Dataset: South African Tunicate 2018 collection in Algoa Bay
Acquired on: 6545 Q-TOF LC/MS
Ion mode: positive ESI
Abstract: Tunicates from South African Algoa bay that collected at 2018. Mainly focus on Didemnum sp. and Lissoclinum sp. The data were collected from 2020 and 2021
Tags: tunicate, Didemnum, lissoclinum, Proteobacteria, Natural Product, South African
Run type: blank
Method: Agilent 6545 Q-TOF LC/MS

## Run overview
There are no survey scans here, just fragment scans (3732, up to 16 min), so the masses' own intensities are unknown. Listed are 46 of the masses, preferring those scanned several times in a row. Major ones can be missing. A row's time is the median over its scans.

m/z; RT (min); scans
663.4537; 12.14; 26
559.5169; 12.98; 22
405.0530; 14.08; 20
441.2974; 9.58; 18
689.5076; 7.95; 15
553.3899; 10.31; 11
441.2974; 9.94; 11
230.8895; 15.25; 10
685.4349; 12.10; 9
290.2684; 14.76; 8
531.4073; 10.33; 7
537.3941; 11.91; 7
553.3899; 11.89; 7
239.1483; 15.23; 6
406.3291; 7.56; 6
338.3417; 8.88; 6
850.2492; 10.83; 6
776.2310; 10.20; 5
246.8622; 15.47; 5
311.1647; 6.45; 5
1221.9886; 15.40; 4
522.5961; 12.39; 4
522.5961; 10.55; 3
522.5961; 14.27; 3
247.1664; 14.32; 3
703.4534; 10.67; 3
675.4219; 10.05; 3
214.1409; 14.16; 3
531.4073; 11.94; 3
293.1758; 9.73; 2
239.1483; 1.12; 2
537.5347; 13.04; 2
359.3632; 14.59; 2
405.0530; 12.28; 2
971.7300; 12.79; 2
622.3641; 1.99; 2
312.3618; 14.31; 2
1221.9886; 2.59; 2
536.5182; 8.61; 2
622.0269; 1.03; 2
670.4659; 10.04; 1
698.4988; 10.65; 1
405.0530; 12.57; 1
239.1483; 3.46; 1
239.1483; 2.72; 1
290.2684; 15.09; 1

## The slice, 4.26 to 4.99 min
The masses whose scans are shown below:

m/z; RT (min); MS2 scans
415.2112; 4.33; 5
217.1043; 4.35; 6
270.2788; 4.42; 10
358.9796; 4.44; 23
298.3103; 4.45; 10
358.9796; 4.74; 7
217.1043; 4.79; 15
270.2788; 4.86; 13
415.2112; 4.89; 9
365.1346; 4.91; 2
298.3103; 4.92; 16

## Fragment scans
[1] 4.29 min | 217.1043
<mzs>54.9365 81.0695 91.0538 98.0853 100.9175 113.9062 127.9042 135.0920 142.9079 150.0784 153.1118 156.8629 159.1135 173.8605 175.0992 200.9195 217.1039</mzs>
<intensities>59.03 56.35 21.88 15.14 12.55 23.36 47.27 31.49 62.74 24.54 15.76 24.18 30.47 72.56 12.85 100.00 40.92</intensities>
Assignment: Fragments with one fitting formula: 91.0538 C7H7+, 81.0695 C6H9+. Often a marker: 91.0538 (benzyl or tropylium); isomers are possible. No formula scored well. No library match.

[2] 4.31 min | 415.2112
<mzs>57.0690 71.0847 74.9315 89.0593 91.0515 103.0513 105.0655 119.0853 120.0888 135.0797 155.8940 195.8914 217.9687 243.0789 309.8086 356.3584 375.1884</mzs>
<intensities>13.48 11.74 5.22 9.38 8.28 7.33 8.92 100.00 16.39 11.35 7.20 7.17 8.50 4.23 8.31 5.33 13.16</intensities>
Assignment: Best ion formula, uncertain: C24H31O6+.
Peak formulas, by exact mass:
  135.0797 = C9H11O+
  119.0853 = C9H11+
  71.0847 = C5H11+
  57.0690 = C4H9+

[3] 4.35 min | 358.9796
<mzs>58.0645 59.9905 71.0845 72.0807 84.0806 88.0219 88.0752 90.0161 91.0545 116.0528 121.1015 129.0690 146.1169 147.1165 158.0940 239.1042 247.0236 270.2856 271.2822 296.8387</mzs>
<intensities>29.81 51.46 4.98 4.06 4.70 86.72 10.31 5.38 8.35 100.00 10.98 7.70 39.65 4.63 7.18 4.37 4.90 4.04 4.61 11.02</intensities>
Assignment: Fragments with one fitting formula: 129.0690 C10H9+, 121.1015 C9H13+, 91.0545 C7H7+, 88.0752 C4H10NO+, 58.0645 C3H8N+. No formula scored well. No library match.

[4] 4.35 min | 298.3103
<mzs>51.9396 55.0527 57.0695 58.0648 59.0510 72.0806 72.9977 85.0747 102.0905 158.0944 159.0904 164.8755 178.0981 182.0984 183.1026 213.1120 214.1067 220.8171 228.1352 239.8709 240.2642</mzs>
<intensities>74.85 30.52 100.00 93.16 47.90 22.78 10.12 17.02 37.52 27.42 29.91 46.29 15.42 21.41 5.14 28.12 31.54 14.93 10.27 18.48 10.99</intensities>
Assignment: Likely formula C19H39NO ([M+H]+, ion C19H40NO+). Some main peaks are unassigned, so the spectrum may be mixed.

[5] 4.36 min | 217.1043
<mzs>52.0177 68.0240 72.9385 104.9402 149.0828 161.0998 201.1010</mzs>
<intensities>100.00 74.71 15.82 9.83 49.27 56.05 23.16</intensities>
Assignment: [M+H]+ of C6H12N6O3; best candidate, uncertain: OCNc1nc(NCO)nc(NCO)n1.
Peak formulas, by exact mass:
  52.0177 = C3H2N+

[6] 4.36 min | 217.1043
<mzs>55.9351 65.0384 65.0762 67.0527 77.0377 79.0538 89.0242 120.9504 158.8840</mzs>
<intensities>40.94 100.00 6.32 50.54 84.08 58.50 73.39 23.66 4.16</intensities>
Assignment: Fragments with one fitting formula: 79.0538 C6H7+, 77.0377 C6H5+, 65.0384 C5H5+. Candidate ion formulas, none certain: C8H18NaO5+ 0.13. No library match.

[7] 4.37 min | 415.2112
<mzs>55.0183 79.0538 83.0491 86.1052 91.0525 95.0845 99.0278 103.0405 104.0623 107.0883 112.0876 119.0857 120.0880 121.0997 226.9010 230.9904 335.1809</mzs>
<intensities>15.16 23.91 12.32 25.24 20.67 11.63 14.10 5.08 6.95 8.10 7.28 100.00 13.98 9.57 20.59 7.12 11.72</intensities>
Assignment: Composition C24H31O6+; not identified further. This scan alone may not settle the call.
Possible structures (probability):
  Schizandrin, COc1cc2c(c(OC)c1OC)-c1c(cc(OC)c(OC)c1OC)CC(C)(O)C(C)C2 as [M+H-H2O]+ 0.12
  Dimethyldibenzylidene sorbitol, Cc1ccc(C2OC3COC(c4ccc(C)c(C)c4)OC3C(C(O)CO)O2)cc1C as [M+H]+ 0.09
  CCc1ccc(C2OC3COC(c4ccc(CC)cc4)OC3C(C(O)CO)O2)cc1 as [M+H]+ 0.03
  other 0.76
Peak formulas, by exact mass:
  119.0857 = C9H11+
  95.0845 = C7H11+
  83.0491 = C5H7O+
  79.0538 = C6H7+
  55.0183 = C3H3O+

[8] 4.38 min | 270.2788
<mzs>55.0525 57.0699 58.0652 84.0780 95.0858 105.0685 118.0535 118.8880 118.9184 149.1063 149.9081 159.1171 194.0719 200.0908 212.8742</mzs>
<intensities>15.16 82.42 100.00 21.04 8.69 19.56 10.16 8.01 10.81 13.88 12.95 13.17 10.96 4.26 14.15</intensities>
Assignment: Best ion formula, uncertain: C17H36NO+.
Peak formulas, by exact mass:
  95.0858 = C7H11+
  58.0652 = C3H8N+
  57.0699 = C4H9+

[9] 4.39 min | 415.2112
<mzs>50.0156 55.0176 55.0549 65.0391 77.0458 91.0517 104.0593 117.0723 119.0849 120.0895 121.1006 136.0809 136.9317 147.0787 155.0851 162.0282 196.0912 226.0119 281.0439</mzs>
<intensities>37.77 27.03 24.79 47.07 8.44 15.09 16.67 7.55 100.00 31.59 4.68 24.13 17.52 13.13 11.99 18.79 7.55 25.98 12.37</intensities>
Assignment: Best ion formula, uncertain: C24H31O6+.
Possible structures (probability):
  Schizandrin, COc1cc2c(c(OC)c1OC)-c1c(cc(OC)c(OC)c1OC)CC(C)(O)C(C)C2 as [M+H-H2O]+ 0.11
  Dimethyldibenzylidene sorbitol, Cc1ccc(C2OC3COC(c4ccc(C)c(C)c4)OC3C(C(O)CO)O2)cc1C as [M+H]+ 0.03
  other 0.86
Peak formulas, by exact mass:
  155.0851 = C12H11+
  121.1006 = C9H13+
  119.0849 = C9H11+
  65.0391 = C5H5+
  55.0549 = C4H7+
  55.0176 = C3H3O+
  50.0156 = C4H2+•

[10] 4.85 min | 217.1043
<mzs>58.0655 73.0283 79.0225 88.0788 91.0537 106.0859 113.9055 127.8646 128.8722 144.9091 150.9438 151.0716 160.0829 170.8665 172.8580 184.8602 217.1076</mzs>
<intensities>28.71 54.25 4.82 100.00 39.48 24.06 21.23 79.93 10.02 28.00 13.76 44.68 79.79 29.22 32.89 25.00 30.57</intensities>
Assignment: Fragments with one fitting formula: 106.0859 C4H12NO2+, 91.0537 C7H7+, 58.0655 C3H8N+. Often a marker: 91.0537 (benzyl or tropylium); isomers are possible. No formula scored well. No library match.

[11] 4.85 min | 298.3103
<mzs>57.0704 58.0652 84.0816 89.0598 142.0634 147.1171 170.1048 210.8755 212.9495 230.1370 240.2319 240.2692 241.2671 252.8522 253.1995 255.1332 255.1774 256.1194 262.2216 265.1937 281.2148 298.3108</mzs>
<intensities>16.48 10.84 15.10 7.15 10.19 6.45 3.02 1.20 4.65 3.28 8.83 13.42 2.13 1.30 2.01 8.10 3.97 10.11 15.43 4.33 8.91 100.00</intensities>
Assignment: Likely formula C19H39NO ([M+H]+, ion C19H40NO+).

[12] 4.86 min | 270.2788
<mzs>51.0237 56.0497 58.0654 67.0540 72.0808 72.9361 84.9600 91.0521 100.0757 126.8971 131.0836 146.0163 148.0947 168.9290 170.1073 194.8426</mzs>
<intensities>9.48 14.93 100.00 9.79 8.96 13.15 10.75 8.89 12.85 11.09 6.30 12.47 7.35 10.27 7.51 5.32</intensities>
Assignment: Best ion formula, uncertain: C17H36NO+.
Peak formulas, by exact mass:
  100.0757 = C5H10NO+
  72.0808 = C4H10N+
  67.0540 = C5H7+
  58.0654 = C3H8N+
  56.0497 = C3H6N+
  51.0237 = C4H3+

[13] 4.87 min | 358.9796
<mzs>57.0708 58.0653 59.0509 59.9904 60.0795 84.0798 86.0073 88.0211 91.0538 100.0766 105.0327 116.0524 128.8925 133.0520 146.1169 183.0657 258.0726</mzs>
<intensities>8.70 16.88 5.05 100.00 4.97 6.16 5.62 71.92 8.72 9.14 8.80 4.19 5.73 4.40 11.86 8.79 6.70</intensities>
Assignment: Fragments with one fitting formula: 91.0538 C7H7+, 58.0653 C3H8N+. No formula scored well. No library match.

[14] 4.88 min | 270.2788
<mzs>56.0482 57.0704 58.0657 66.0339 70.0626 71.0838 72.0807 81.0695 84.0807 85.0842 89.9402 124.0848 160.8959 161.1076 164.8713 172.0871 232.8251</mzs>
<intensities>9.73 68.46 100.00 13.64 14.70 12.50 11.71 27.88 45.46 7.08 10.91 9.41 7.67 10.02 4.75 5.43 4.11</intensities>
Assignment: Likely formula C17H35NO ([M+H]+, ion C17H36NO+). This scan alone may not settle the call.
Peak formulas, by exact mass:
  84.0807 = C5H10N+
  81.0695 = C6H9+
  72.0807 = C4H10N+
  58.0657 = C3H8N+
  57.0704 = C4H9+

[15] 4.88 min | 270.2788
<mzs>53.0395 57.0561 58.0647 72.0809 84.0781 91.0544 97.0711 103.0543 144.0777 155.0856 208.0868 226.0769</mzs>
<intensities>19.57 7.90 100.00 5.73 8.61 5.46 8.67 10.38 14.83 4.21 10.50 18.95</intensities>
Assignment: Likely formula C17H36NO ([M]+, ion C17H36NO+). This scan alone may not settle the call.
Possible structures for C17H36NO [M]+ (probability):
  dodecyl-[(E)-3-hydroxyprop-1-enyl]-dimethylazanium, CCCCCCCCCCCC[N+](C)(C)C=CCO 0.24
  dodecyl-dimethyl-(oxiran-2-ylmethyl)azanium, CCCCCCCCCCCC[N+](C)(C)CC1CO1 0.09
  dodecyl-dimethyl-(2-oxopropyl)azanium, CCCCCCCCCCCC[N+](C)(C)CC(C)=O 0.03
  other 0.64
Peak formulas, by exact mass:
  72.0809 = C4H10N+
  58.0647 = C3H8N+
  53.0395 = C4H5+

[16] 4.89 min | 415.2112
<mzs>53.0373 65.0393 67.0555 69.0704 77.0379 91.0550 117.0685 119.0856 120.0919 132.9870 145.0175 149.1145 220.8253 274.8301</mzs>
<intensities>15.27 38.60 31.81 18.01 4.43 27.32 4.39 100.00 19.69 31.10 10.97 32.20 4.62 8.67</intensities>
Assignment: Best ion formula, uncertain: C24H31O6+.
Peak formulas, by exact mass:
  119.0856 = C9H11+
  91.0550 = C7H7+
  77.0379 = C6H5+
  69.0704 = C5H9+
  65.0393 = C5H5+

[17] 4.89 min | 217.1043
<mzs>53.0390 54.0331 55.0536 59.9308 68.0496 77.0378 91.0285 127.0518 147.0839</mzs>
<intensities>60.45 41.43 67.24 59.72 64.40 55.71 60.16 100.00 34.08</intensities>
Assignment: Fragments with one fitting formula: 91.0285 C5H3N2+, 77.0378 C6H5+, 68.0496 C4H6N+, 55.0536 C4H7+, 54.0331 C3H4N+, 53.0390 C4H5+. No formula scored well. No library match.

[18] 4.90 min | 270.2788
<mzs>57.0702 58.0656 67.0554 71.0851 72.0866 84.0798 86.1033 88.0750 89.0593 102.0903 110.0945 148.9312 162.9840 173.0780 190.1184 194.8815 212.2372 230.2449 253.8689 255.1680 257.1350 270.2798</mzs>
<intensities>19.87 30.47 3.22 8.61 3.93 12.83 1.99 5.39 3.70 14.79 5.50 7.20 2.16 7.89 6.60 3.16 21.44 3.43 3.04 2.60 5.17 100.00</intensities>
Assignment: Likely formula C17H35NO ([M+H]+, ion C17H36NO+).
Peak formulas, by exact mass:
  270.2798 = C17H36NO+ (precursor)
  212.2372 = C14H30N+ (loss of C3H6O)
  102.0903 = C5H12NO+
  88.0750 = C4H10NO+
  84.0798 = C5H10N+
  71.0851 = C5H11+
  58.0656 = C3H8N+
  57.0702 = C4H9+

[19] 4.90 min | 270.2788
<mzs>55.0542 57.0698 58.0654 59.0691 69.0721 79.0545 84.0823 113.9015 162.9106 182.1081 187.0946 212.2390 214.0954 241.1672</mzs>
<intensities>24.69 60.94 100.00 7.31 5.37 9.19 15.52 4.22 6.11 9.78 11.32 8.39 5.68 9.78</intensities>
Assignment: Likely formula C17H35NO ([M+H]+, ion C17H36NO+). This scan alone may not settle the call.
Peak formulas, by exact mass:
  79.0545 = C6H7+
  58.0654 = C3H8N+
  57.0698 = C4H9+
  55.0542 = C4H7+

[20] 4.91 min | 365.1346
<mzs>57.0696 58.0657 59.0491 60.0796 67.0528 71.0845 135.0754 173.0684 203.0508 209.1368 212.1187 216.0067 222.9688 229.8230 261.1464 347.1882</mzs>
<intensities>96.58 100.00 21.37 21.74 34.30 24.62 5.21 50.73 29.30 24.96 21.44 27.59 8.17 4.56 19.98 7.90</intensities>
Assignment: Fragments with one fitting formula: 59.0491 C3H7O+, 58.0657 C3H8N+, 57.0696 C4H9+. No formula scored well. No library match.

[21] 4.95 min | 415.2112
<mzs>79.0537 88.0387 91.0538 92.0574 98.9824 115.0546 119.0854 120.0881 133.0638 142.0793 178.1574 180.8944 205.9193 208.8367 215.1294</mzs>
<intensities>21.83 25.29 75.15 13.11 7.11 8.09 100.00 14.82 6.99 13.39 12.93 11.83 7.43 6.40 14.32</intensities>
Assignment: Composition C24H31O6+; not identified further. This scan alone may not settle the call.
Peak formulas, by exact mass:
  133.0638 = C9H9O+
  119.0854 = C9H11+
  115.0546 = C9H7+
  91.0538 = C7H7+
  79.0537 = C6H7+

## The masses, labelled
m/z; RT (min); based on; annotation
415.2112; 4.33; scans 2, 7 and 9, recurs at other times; tentatively C24H31O6+ (perhaps background, or a peak's tail)
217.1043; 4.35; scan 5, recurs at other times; tentatively OCNc1nc(NCO)nc(NCO)n1, C6H12N6O3 [M+H]+, usually a lab contaminant (perhaps background, or a peak's tail)
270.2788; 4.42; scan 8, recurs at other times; tentatively C17H36NO+ (perhaps background, or a peak's tail)
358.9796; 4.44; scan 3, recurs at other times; unassigned (perhaps background, or a peak's tail)
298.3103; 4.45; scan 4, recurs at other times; probably C19H39NO [M+H]+ (the spectrum may be mixed) (perhaps background, or a peak's tail)
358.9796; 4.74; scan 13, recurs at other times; unassigned (perhaps background, or a peak's tail)
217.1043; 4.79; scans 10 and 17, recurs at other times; unassigned (perhaps background, or a peak's tail)
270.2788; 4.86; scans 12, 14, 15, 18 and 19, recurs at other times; probably C17H35NO [M+H]+ (perhaps background, or a peak's tail)
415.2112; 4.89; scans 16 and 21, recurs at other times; tentatively C24H31O6+ (perhaps background, or a peak's tail)
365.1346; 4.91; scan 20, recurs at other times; unassigned (perhaps background, or a peak's tail)
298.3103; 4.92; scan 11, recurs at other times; probably C19H39NO [M+H]+ (perhaps background, or a peak's tail)